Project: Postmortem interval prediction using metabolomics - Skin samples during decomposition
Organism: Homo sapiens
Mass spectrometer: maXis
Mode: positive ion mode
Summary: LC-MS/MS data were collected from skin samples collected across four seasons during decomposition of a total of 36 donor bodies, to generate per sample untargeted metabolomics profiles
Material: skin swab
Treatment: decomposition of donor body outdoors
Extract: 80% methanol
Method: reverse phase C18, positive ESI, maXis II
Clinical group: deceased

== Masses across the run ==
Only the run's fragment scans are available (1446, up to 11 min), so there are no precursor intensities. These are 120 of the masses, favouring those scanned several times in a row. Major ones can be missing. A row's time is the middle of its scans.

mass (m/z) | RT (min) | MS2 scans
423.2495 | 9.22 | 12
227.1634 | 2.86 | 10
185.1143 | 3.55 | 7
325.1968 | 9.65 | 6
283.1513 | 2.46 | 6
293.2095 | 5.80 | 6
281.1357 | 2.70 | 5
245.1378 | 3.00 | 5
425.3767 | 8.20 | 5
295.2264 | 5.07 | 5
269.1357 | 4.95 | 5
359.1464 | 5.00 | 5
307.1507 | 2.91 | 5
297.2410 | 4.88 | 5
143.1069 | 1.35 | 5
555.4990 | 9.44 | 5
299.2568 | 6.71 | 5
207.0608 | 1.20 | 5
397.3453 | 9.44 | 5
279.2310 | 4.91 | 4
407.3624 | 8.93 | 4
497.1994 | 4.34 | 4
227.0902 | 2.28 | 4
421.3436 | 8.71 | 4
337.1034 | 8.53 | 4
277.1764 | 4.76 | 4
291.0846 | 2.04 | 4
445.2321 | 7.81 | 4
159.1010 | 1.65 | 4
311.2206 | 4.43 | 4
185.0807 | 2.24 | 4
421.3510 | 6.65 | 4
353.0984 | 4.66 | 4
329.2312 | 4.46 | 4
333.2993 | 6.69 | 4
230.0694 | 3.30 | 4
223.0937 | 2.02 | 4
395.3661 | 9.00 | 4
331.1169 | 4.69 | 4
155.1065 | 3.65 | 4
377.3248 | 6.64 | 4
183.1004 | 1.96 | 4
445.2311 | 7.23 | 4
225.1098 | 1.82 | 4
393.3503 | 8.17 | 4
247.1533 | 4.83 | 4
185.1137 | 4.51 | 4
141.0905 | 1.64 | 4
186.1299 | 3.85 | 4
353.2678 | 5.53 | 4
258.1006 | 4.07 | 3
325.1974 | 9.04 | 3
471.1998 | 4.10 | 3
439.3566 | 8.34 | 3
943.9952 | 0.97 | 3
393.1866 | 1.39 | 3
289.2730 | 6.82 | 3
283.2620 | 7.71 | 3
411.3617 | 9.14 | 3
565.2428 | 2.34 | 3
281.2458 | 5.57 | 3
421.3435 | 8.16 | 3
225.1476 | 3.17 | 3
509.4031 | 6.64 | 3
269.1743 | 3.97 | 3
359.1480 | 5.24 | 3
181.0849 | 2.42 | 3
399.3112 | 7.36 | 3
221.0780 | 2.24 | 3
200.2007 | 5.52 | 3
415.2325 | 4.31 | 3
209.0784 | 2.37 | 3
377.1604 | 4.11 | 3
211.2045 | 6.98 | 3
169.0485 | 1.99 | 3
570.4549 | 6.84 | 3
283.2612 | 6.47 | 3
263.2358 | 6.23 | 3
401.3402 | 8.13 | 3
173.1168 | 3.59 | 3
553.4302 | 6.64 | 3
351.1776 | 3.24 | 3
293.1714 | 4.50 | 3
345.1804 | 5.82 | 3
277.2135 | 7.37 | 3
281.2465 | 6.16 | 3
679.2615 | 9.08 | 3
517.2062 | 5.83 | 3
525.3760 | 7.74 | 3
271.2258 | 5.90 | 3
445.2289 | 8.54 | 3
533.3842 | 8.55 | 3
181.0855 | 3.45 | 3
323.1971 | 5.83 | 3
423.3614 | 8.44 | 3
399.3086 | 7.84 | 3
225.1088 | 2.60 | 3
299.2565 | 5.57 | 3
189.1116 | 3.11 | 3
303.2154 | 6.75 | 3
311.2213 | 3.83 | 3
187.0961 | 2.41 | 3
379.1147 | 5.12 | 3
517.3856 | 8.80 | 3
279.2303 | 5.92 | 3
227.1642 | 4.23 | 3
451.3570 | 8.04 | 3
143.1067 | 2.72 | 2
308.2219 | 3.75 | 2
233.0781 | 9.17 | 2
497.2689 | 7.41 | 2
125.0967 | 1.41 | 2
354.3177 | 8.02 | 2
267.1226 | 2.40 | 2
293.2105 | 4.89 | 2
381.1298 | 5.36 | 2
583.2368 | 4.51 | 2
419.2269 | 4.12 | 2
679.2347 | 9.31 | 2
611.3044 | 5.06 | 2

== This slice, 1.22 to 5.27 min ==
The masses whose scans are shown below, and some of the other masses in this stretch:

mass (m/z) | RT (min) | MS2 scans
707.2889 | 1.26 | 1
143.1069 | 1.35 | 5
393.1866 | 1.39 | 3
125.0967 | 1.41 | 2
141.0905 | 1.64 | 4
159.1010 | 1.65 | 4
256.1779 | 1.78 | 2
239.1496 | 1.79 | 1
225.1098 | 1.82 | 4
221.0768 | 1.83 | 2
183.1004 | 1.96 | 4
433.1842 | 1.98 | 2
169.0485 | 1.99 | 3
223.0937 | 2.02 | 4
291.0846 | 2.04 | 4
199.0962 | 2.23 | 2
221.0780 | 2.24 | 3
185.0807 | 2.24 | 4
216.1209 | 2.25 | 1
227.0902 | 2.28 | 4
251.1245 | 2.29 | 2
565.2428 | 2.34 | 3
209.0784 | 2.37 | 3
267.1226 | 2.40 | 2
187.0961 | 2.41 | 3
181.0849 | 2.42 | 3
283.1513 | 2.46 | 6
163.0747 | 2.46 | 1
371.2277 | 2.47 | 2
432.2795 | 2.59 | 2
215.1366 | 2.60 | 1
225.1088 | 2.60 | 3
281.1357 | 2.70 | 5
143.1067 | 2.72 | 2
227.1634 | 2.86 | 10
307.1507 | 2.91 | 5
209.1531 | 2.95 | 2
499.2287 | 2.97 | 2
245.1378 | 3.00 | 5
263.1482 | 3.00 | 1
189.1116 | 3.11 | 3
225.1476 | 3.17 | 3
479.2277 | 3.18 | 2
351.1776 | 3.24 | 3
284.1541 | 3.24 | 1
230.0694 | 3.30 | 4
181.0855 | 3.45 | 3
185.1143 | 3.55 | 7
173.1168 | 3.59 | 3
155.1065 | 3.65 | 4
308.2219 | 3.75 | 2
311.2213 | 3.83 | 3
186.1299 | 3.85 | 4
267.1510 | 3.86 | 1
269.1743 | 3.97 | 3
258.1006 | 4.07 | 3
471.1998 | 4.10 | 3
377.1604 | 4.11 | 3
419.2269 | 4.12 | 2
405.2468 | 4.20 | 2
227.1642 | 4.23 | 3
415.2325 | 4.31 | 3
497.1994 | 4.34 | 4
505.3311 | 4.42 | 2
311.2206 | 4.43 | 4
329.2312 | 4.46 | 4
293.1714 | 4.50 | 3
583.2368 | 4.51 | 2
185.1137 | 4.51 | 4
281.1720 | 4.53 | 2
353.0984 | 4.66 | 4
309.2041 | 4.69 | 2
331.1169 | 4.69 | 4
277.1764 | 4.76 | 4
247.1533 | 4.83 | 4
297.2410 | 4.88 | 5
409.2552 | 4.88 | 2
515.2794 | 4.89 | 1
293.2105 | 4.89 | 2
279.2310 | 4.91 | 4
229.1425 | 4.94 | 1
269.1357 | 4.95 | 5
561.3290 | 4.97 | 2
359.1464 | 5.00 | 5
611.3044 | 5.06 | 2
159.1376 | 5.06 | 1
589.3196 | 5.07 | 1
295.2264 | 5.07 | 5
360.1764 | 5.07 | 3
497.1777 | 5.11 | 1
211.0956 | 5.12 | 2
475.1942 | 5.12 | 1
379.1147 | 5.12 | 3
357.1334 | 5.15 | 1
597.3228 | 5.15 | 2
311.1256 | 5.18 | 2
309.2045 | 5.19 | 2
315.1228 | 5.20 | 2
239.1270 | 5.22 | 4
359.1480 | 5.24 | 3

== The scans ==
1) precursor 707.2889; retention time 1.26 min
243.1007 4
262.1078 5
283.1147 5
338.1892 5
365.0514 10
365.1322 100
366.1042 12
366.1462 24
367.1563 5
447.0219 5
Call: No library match. Formula: undetermined.

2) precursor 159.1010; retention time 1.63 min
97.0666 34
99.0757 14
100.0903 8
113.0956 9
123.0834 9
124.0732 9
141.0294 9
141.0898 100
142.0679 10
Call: Ion C8H15O3+, likely [M+H]+ of C8H14O3; structure open. Estimated probability 0.97.
Fragment ions:
m/z 97.0666 C6H9O+
m/z 113.0956 C7H13O+
m/z 141.0898 C8H13O2+
Candidates for C8H14O3 [M+H]+, with the chance of each:
7-keto-n-caprylic acid, CC(=O)CCCCCC(=O)O 0.10
not listed 0.90

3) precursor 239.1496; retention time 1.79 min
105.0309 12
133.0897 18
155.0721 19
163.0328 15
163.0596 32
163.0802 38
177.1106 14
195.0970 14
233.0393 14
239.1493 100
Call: Ion formula probably C10H23O6+. A better scan would help confirm this. Much of the strong signal is not assigned to this ion.

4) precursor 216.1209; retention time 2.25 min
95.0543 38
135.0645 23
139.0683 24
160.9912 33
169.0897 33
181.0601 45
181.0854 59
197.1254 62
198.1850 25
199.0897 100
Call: Ion formula probably C10H18NO4+. A better scan would help confirm this. Much of the strong signal is not assigned to this ion.

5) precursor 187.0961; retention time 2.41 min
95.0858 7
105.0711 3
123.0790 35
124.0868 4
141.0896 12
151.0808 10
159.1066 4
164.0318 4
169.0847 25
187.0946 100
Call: Ion C9H15O4+, likely [M+H]+ of C9H14O4; structure open. Estimated probability 0.90.
Fragment ions:
m/z 95.0858 C7H11+
m/z 105.0711 C8H9+
m/z 123.0790 C8H11O+
m/z 141.0896 C8H13O2+
m/z 169.0847 C9H13O3+
m/z 187.0946 C9H15O4+ (precursor)

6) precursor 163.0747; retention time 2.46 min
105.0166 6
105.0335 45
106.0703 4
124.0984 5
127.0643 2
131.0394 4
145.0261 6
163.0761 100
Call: Ion C10H11O2+, likely [M+H]+ of C10H10O2; structure open. Estimated probability 0.95.
Fragment ions:
m/z 105.0335 C7H5O+
m/z 163.0761 C10H11O2+ (precursor)
Candidates for C10H10O2 [M+H]+, with the chance of each:
Benzoylacetone, CC(=O)CC(=O)c1ccccc1 0.27
Allyl benzoate, C=CCOC(=O)c1ccccc1 0.12
1-(7-methoxycyclohepta-1,3,4,6-tetraen-1-yl)ethanone, COC1=CC=C=CC=C1C(C)=O 0.08
not listed 0.53

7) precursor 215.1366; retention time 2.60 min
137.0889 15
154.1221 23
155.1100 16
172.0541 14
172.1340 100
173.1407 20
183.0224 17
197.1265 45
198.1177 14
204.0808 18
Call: Ion C10H19N2O3+, likely [M+H]+ of C10H18N2O3; structure open. A better scan would help confirm this. Estimated probability 0.91.
Fragment ions:
m/z 154.1221 C9H16NO+
m/z 172.1340 C9H18NO2+
m/z 197.1265 C10H17N2O2+
Candidates for C10H18N2O3 [M+H]+, with the chance of each:
Dethiobiotin, CC1NC(=O)NC1CCCCCC(=O)O 0.35
2-[1-[(carbamoylamino)methyl]cyclohexyl]acetic acid, NC(=O)NCC1(CC(=O)O)CCCCC1 0.14
not listed 0.51

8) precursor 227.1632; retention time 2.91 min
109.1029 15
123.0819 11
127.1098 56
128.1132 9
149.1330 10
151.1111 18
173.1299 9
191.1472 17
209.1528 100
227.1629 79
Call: Ion C13H23O3+, likely [M+H]+ of C13H22O3; structure open. Estimated probability 0.92.
Fragment ions:
m/z 109.1029 C8H13+
m/z 123.0819 C8H11O+
m/z 149.1330 C11H17+
m/z 151.1111 C10H15O+
m/z 209.1528 C13H21O2+
m/z 227.1629 C13H23O3+ (precursor)

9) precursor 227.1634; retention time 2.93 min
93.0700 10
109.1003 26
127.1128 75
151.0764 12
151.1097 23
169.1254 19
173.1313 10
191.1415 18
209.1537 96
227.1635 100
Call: Ion C13H23O3+, likely [M+H]+ of C13H22O3; structure open. Estimated probability 0.92.
Fragment ions:
m/z 93.0700 C7H9+
m/z 109.1003 C8H13+
m/z 127.1128 C8H15O+
m/z 173.1313 C13H17+
m/z 191.1415 C13H19O+
m/z 209.1537 C13H21O2+
m/z 227.1635 C13H23O3+ (precursor)

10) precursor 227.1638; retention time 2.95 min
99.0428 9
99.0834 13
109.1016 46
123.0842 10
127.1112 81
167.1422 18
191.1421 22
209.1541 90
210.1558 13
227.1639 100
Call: Ion C13H23O3+, likely [M+H]+ of C13H22O3; structure open. Estimated probability 0.96.
Fragment ions:
m/z 99.0428 C5H7O2+
m/z 109.1016 C8H13+
m/z 127.1112 C8H15O+
m/z 167.1422 C11H19O+
m/z 191.1421 C13H19O+
m/z 209.1541 C13H21O2+
m/z 227.1639 C13H23O3+ (precursor)
Candidates for C13H22O3 [M+H]+, with the chance of each:
6,6-dimethyl-2,5,10-undecanetrione, CC(=O)CCCC(C)(C)C(=O)CCC(C)=O 0.24
not listed 0.76

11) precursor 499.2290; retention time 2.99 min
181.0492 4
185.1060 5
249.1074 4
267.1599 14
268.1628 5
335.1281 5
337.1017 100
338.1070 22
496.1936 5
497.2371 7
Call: Ion C26H36NaO8+, likely [2M+Na]+ of C13H18O4; structure open. Estimated probability 0.92. Likely class: Benzene and substituted derivatives. This ion alone may not settle the call.
Fragment ions:
m/z 249.1074 C12H18NaO4+
m/z 335.1281 C19H20NaO4+
m/z 337.1017 C18H18NaO5+

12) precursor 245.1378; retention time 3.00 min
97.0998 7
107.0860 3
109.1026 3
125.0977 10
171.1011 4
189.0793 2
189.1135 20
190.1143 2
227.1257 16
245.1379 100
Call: The ion is C12H21O5+. Estimated probability 0.99.
Fragment ions:
m/z 97.0998 C7H13+
m/z 107.0860 C8H11+
m/z 109.1026 C8H13+
m/z 125.0977 C8H13O+
m/z 171.1011 C9H15O3+
m/z 189.1135 C9H17O4+
m/z 227.1257 C12H19O4+
m/z 245.1379 C12H21O5+ (precursor)

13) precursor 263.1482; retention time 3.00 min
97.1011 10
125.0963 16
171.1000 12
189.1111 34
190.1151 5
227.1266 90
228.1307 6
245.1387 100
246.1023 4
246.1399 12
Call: Tentatively the lipid MG 9:1;O2 (C12H22O6, [M+H]+). Estimated probability 0.51.
Fragment ions:
m/z 97.1011 C7H13+
m/z 125.0963 C8H13O+
m/z 171.1000 C9H15O3+
m/z 189.1111 C9H17O4+
m/z 227.1266 C12H19O4+
m/z 245.1387 C12H21O5+

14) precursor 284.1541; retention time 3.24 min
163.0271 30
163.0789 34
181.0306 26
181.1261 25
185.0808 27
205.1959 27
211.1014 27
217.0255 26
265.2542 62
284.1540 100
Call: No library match. Formula: undetermined.

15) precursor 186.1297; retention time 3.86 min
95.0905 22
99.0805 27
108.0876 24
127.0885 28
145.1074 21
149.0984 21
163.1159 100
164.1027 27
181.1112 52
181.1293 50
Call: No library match. Formula: undetermined.

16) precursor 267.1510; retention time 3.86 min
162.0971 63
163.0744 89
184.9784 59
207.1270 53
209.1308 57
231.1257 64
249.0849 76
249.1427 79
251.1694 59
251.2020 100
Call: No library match. Formula: undetermined. Losses from the precursor: H2O to 249.1427.

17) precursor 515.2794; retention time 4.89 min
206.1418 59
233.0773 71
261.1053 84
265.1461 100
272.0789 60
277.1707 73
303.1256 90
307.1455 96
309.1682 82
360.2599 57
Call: The ion is C24H44NaO10+. This ion alone may not settle the call. Much of the strong signal is not assigned to this ion.

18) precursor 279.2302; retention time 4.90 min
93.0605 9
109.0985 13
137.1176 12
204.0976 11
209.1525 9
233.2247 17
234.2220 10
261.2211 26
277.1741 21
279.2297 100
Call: Ion formula probably C18H31O2+.

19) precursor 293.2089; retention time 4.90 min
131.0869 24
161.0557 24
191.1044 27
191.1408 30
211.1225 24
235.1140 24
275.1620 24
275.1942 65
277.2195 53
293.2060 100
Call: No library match. Formula: undetermined.

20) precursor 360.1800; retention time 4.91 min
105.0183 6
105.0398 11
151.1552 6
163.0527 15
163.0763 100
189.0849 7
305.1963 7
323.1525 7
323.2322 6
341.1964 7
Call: Likely Di(propylene glycol) dibenzoate, CC(COCC(C)OC(=O)c1ccccc1)OC(=O)c1ccccc1 or a close isomer (C20H22O5, [M+NH4]+). Estimated probability 0.79. Likely class: Benzene and substituted derivatives. A better scan would help confirm this.
Fragment ions:
m/z 105.0183 C3H5O4+
m/z 163.0527 C13H7+
m/z 163.0763 C10H11O2+
Candidates for C20H22O5 [M+NH4]+, with the chance of each:
Di(propylene glycol) dibenzoate, CC(COCC(C)OC(=O)c1ccccc1)OC(=O)c1ccccc1 0.46
2-(2-benzoyloxypropoxy)propyl benzoate, CC(COC(=O)c1ccccc1)OCC(C)OC(=O)c1ccccc1 0.19
2-(1-benzoyloxypropan-2-yloxy)propyl benzoate, CC(COC(=O)c1ccccc1)OC(C)COC(=O)c1ccccc1 0.09
3-(3-benzoyloxypropoxy)propyl benzoate, O=C(OCCCOCCCOC(=O)c1ccccc1)c1ccccc1 0.08
not listed 0.18

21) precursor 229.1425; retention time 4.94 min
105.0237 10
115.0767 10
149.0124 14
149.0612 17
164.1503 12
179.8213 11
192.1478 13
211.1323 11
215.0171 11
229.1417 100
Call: Ion formula probably C12H21O4+. This ion alone may not settle the call.

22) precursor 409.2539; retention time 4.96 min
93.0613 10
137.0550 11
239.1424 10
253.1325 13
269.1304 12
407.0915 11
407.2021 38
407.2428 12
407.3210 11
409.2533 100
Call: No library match. Formula: undetermined.

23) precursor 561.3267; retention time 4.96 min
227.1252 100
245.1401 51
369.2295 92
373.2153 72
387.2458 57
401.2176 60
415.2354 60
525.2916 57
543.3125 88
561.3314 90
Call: The ion is C28H49O11+. A better scan would help confirm this.

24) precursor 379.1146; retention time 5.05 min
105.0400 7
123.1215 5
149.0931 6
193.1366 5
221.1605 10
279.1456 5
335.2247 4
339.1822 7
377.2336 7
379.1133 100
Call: Ion formula probably C20H20NaO6+. This ion alone may not settle the call.

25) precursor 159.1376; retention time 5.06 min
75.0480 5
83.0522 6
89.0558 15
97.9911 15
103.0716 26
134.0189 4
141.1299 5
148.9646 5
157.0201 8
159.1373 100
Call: Ion formula probably C9H19O2+. A better scan would help confirm this.

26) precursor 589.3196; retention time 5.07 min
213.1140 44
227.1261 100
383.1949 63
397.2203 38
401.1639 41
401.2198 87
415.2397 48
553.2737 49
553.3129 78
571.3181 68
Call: Ion formula probably C29H49O12+.
Fragment ions:
m/z 213.1140 C11H17O4+
m/z 227.1261 C12H19O4+
m/z 383.1949 C16H31O10+
m/z 397.2203 C21H33O7+
m/z 401.1639 C15H29O12+
m/z 401.2198 C20H33O8+
m/z 571.3181 C29H47O11+

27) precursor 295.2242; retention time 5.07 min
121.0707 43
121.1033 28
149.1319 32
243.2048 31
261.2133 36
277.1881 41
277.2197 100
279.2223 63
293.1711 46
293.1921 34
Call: Ion formula probably C18H31O3+. A better scan would help confirm this. Much of the strong signal is not assigned to this ion.

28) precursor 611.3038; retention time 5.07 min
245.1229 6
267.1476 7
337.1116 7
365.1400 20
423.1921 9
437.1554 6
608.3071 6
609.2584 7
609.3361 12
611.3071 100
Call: The ion is C29H48NaO12+. This ion alone may not settle the call.

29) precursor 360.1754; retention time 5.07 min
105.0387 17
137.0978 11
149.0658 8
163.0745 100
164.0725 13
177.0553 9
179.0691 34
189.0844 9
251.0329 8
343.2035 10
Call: Likely Di(propylene glycol) dibenzoate, CC(COCC(C)OC(=O)c1ccccc1)OC(=O)c1ccccc1 or a close isomer (C20H22O5, [M+NH4]+). Estimated probability 0.76. Likely class: Benzene and substituted derivatives. A better scan would help confirm this.
Fragment ions:
m/z 137.0978 C9H13O+
m/z 163.0745 C10H11O2+
m/z 164.0725 C9H10NO2+
m/z 177.0553 C10H9O3+
m/z 179.0691 C10H11O3+
Candidates for C20H22O5 [M+NH4]+, with the chance of each:
Di(propylene glycol) dibenzoate, CC(COCC(C)OC(=O)c1ccccc1)OC(=O)c1ccccc1 0.42
2-(2-benzoyloxypropoxy)propyl benzoate, CC(COC(=O)c1ccccc1)OCC(C)OC(=O)c1ccccc1 0.17
2-(1-benzoyloxypropan-2-yloxy)propyl benzoate, CC(COC(=O)c1ccccc1)OC(C)COC(=O)c1ccccc1 0.09
3-(3-benzoyloxypropoxy)propyl benzoate, O=C(OCCCOCCCOC(=O)c1ccccc1)c1ccccc1 0.07
not listed 0.25

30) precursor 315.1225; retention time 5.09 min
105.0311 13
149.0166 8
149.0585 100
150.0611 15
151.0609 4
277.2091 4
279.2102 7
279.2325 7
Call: Likely Diethylene glycol dibenzoate, O=C(OCCOCCOC(=O)c1ccccc1)c1ccccc1 (C18H18O5, [M+H]+). A better scan would help confirm this. Estimated probability 0.87.
Fragment ions:
m/z 149.0585 C9H9O2+
Candidates for C18H18O5 [M+H]+, with the chance of each:
Diethylene glycol dibenzoate, O=C(OCCOCCOC(=O)c1ccccc1)c1ccccc1 0.87
not listed 0.13

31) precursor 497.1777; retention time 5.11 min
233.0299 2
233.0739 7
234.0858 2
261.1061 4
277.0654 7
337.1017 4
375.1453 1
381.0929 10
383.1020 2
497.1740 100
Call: Ion C25H30NaO9+, likely [M+Na]+ of C25H30O9; structure open. Estimated probability 0.86. Likely class: Benzene and substituted derivatives. A better scan would help confirm this.
Fragment ions:
m/z 233.0299 C8H9O8+
m/z 277.0654 C12H14NaO6+
m/z 337.1017 C18H18NaO5+
m/z 381.0929 C19H18NaO7+
m/z 497.1740 C25H30NaO9+ (precursor)

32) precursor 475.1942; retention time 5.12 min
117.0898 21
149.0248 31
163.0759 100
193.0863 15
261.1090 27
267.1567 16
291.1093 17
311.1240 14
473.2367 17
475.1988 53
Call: Appears at about the same time as scan 31, and the two masses fit one molecule, C25H30O9, as [M+Na]+ there and [M+H]+ here. So this ion is probably C25H31O9+.
Fragment ions:
m/z 117.0898 C6H13O2+
m/z 149.0248 C8H5O3+
m/z 163.0759 C10H11O2+
m/z 193.0863 C11H13O3+
m/z 267.1567 C15H23O4+
m/z 291.1093 C12H19O8+
m/z 475.1988 C25H31O9+ (precursor)

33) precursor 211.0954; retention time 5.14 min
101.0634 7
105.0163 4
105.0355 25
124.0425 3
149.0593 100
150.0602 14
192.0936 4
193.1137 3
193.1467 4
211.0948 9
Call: Likely 2-(2-Hydroxyethoxy)ethyl benzoate, O=C(OCCOCCO)c1ccccc1 (C11H14O4, [M+H]+). A better scan would help confirm this. Estimated probability 0.76.
Fragment ions:
m/z 149.0593 C9H9O2+
m/z 211.0948 C11H15O4+ (precursor)
Candidates for C11H14O4 [M+H]+, with the chance of each:
2-(2-Hydroxyethoxy)ethyl benzoate, O=C(OCCOCCO)c1ccccc1 0.76
not listed 0.24

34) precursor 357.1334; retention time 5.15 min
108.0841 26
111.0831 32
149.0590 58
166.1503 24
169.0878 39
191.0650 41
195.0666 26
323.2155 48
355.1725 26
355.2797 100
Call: Ion formula probably C20H21O6+. A better scan would help confirm this. Much of the strong signal is not assigned to this ion.

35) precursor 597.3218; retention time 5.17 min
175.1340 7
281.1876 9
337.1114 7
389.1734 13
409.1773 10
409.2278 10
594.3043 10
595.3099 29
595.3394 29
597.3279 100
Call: The ion is C29H50NaO11+. This ion alone may not settle the call.

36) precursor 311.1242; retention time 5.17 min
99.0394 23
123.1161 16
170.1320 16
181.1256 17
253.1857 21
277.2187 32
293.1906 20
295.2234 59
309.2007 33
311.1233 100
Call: Ion formula probably C14H19N2O6+. The call may need more than this one scan. Much of the strong signal is not assigned to this ion.

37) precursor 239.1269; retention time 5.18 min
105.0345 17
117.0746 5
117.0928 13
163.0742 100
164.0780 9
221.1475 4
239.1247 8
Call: Ion C13H19O4+, likely [M+H]+ of C13H18O4; structure open. Estimated probability 0.93. Likely class: Benzene and substituted derivatives. A better scan would help confirm this.
Fragment ions:
m/z 105.0345 C7H5O+
m/z 117.0928 C6H13O2+
m/z 163.0742 C10H11O2+
Candidates for C13H18O4 [M+H]+, with the chance of each:
1-(2-hydroxypropoxy)propan-2-yl benzoate, CC(O)COCC(C)OC(=O)c1ccccc1 0.17
1-(1-hydroxypropan-2-yloxy)propan-2-yl benzoate, CC(CO)OCC(C)OC(=O)c1ccccc1 0.08
2-(2-hydroxypropoxy)propyl benzoate, CC(O)COC(C)COC(=O)c1ccccc1 0.08
3-(3-hydroxypropoxy)propyl benzoate, O=C(OCCCOCCCO)c1ccccc1 0.05
2-(1-hydroxypropan-2-yloxy)propyl benzoate, CC(CO)OC(C)COC(=O)c1ccccc1 0.04
not listed 0.58

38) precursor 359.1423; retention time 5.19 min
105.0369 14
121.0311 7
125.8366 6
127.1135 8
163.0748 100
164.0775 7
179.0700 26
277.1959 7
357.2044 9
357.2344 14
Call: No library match. Ranked ion formulas (unconfirmed): C19H23N2O3S+ 0.30. Small ions: 127.1135 C8H15O+.

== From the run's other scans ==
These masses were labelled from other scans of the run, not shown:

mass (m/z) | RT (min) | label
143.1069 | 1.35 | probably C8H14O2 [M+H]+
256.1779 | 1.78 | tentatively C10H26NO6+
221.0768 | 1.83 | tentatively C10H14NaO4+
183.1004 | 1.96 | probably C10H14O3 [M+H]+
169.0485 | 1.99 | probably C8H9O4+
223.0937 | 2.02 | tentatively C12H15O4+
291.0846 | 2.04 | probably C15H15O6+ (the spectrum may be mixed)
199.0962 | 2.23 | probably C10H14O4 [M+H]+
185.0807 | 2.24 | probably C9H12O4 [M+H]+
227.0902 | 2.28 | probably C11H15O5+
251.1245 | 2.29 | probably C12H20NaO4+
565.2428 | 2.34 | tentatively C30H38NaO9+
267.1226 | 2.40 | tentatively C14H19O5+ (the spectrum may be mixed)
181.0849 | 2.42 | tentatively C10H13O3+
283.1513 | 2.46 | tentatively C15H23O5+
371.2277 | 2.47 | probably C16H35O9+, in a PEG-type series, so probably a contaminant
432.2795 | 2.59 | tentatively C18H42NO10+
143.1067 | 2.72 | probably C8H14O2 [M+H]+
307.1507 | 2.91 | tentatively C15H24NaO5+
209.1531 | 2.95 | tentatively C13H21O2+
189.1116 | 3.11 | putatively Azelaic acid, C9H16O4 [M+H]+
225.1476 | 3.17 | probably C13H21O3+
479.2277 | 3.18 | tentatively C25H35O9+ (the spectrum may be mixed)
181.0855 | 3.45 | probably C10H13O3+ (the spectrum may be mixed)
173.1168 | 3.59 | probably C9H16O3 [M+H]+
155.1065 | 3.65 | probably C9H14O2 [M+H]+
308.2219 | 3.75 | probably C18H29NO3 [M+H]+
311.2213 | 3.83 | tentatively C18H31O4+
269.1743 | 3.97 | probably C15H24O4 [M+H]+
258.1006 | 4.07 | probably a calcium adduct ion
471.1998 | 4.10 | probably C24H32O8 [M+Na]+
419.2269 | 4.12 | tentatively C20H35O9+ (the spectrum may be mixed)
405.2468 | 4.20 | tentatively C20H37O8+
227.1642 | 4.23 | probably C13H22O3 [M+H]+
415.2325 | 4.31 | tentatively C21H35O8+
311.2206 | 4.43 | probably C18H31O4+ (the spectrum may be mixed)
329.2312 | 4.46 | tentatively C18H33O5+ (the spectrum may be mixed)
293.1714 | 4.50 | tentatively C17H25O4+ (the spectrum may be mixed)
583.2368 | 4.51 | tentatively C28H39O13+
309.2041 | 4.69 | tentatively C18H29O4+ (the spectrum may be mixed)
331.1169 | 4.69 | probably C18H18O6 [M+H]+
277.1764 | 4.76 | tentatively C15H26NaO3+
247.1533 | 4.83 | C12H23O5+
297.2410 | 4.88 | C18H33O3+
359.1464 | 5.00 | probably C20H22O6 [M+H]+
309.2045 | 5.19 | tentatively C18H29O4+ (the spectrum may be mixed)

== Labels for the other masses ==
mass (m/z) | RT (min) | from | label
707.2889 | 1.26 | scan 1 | unknown
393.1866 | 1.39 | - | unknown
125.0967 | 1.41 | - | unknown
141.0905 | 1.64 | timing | probably [M+H-H2O]+ of the molecule that gives 159.1010 (C8H14O3)
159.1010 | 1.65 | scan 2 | probably C8H14O3 [M+H]+
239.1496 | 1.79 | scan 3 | tentatively C10H23O6+ (the spectrum may be mixed)
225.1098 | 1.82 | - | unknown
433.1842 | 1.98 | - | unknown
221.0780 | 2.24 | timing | probably [M+Na]+ of the molecule that gives 199.0962 (C10H14O4)
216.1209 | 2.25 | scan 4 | tentatively C10H18NO4+ (the spectrum may be mixed)
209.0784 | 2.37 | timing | probably [M+Na]+ of the molecule that gives 187.0961 (C9H14O4)
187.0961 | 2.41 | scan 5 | probably C9H14O4 [M+H]+
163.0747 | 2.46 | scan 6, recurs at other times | probably C10H10O2 [M+H]+ (perhaps background, or a peak's tail)
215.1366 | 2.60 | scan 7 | probably C10H18N2O3 [M+H]+
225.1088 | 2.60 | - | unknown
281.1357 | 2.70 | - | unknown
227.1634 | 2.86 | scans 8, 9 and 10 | probably C13H22O3 [M+H]+
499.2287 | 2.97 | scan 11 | probably C13H18O4 [2M+Na]+
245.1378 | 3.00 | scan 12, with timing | probably [M+H-H2O]+ of the molecule that gives 263.1482 (tentatively MG 9:1;O2)
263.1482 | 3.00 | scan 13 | tentatively MG 9:1;O2, C12H22O6 [M+H]+
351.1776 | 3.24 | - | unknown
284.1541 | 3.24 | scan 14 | unknown
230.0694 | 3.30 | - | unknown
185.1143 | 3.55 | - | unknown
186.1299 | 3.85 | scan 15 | unknown
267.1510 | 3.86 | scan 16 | unknown
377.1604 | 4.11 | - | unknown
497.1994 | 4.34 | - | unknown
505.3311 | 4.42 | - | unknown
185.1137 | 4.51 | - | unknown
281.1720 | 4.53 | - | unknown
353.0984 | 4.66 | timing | probably [M+Na]+ of the molecule that gives 331.1169 (C18H18O6)
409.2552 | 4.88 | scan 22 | unknown
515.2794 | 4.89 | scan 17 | probably C24H44NaO10+ (the spectrum may be mixed)
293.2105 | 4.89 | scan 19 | unknown
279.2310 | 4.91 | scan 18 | tentatively C18H31O2+
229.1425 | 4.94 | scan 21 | tentatively C12H21O4+
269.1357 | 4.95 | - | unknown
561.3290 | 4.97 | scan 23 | probably C28H49O11+
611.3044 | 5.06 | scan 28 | probably C29H48NaO12+
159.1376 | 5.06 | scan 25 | tentatively C9H19O2+
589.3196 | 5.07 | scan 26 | tentatively C29H49O12+
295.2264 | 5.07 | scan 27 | tentatively C18H31O3+ (the spectrum may be mixed)
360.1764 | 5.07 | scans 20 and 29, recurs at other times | likely Di(propylene glycol) dibenzoate or an isomer, C20H22O5 [M+NH4]+, usually a lab contaminant (perhaps background, or a peak's tail)
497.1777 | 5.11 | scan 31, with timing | probably [M+Na]+ of the molecule that gives 475.1942 (C25H30O9)
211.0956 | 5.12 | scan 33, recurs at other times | likely 2-(2-Hydroxyethoxy)ethyl benzoate, C11H14O4 [M+H]+, usually a lab contaminant (perhaps background, or a peak's tail)
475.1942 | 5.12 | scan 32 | probably C25H30O9 [M+H]+
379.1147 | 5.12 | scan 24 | tentatively C20H20NaO6+
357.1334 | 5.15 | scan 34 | tentatively C20H21O6+ (the spectrum may be mixed)
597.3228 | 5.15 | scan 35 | probably C29H50NaO11+
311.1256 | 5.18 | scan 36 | tentatively C14H19N2O6+ (the spectrum may be mixed)
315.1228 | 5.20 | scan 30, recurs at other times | likely Diethylene glycol dibenzoate, C18H18O5 [M+H]+, usually a lab contaminant (perhaps background, or a peak's tail)
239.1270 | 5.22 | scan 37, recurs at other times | probably C13H18O4 [M+H]+ (perhaps background, or a peak's tail)
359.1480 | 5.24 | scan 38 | unknown

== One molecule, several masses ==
- At 1.65 min, 2 masses probably come from one molecule, C8H14O3: 159.1010 [M+H]+ and 141.0905 [M+H-H2O]+.
- At 2.23 min, 2 masses probably come from one molecule, C10H14O4: 199.0962 [M+H]+ and 221.0780 [M+Na]+.
- At 2.41 min, 2 masses probably come from one molecule, C9H14O4: 187.0961 [M+H]+ and 209.0784 [M+Na]+.
- At 3.00 min, 2 masses probably come from one molecule, tentatively MG 9:1;O2 (C12H22O6): 263.1482 [M+H]+ and 245.1378 [M+H-H2O]+.
- At 4.69 min, 2 masses probably come from one molecule, C18H18O6: 331.1169 [M+H]+ and 353.0984 [M+Na]+.
- At 5.12 min, 2 masses probably come from one molecule, C25H30O9: 475.1942 [M+H]+ and 497.1777 [M+Na]+.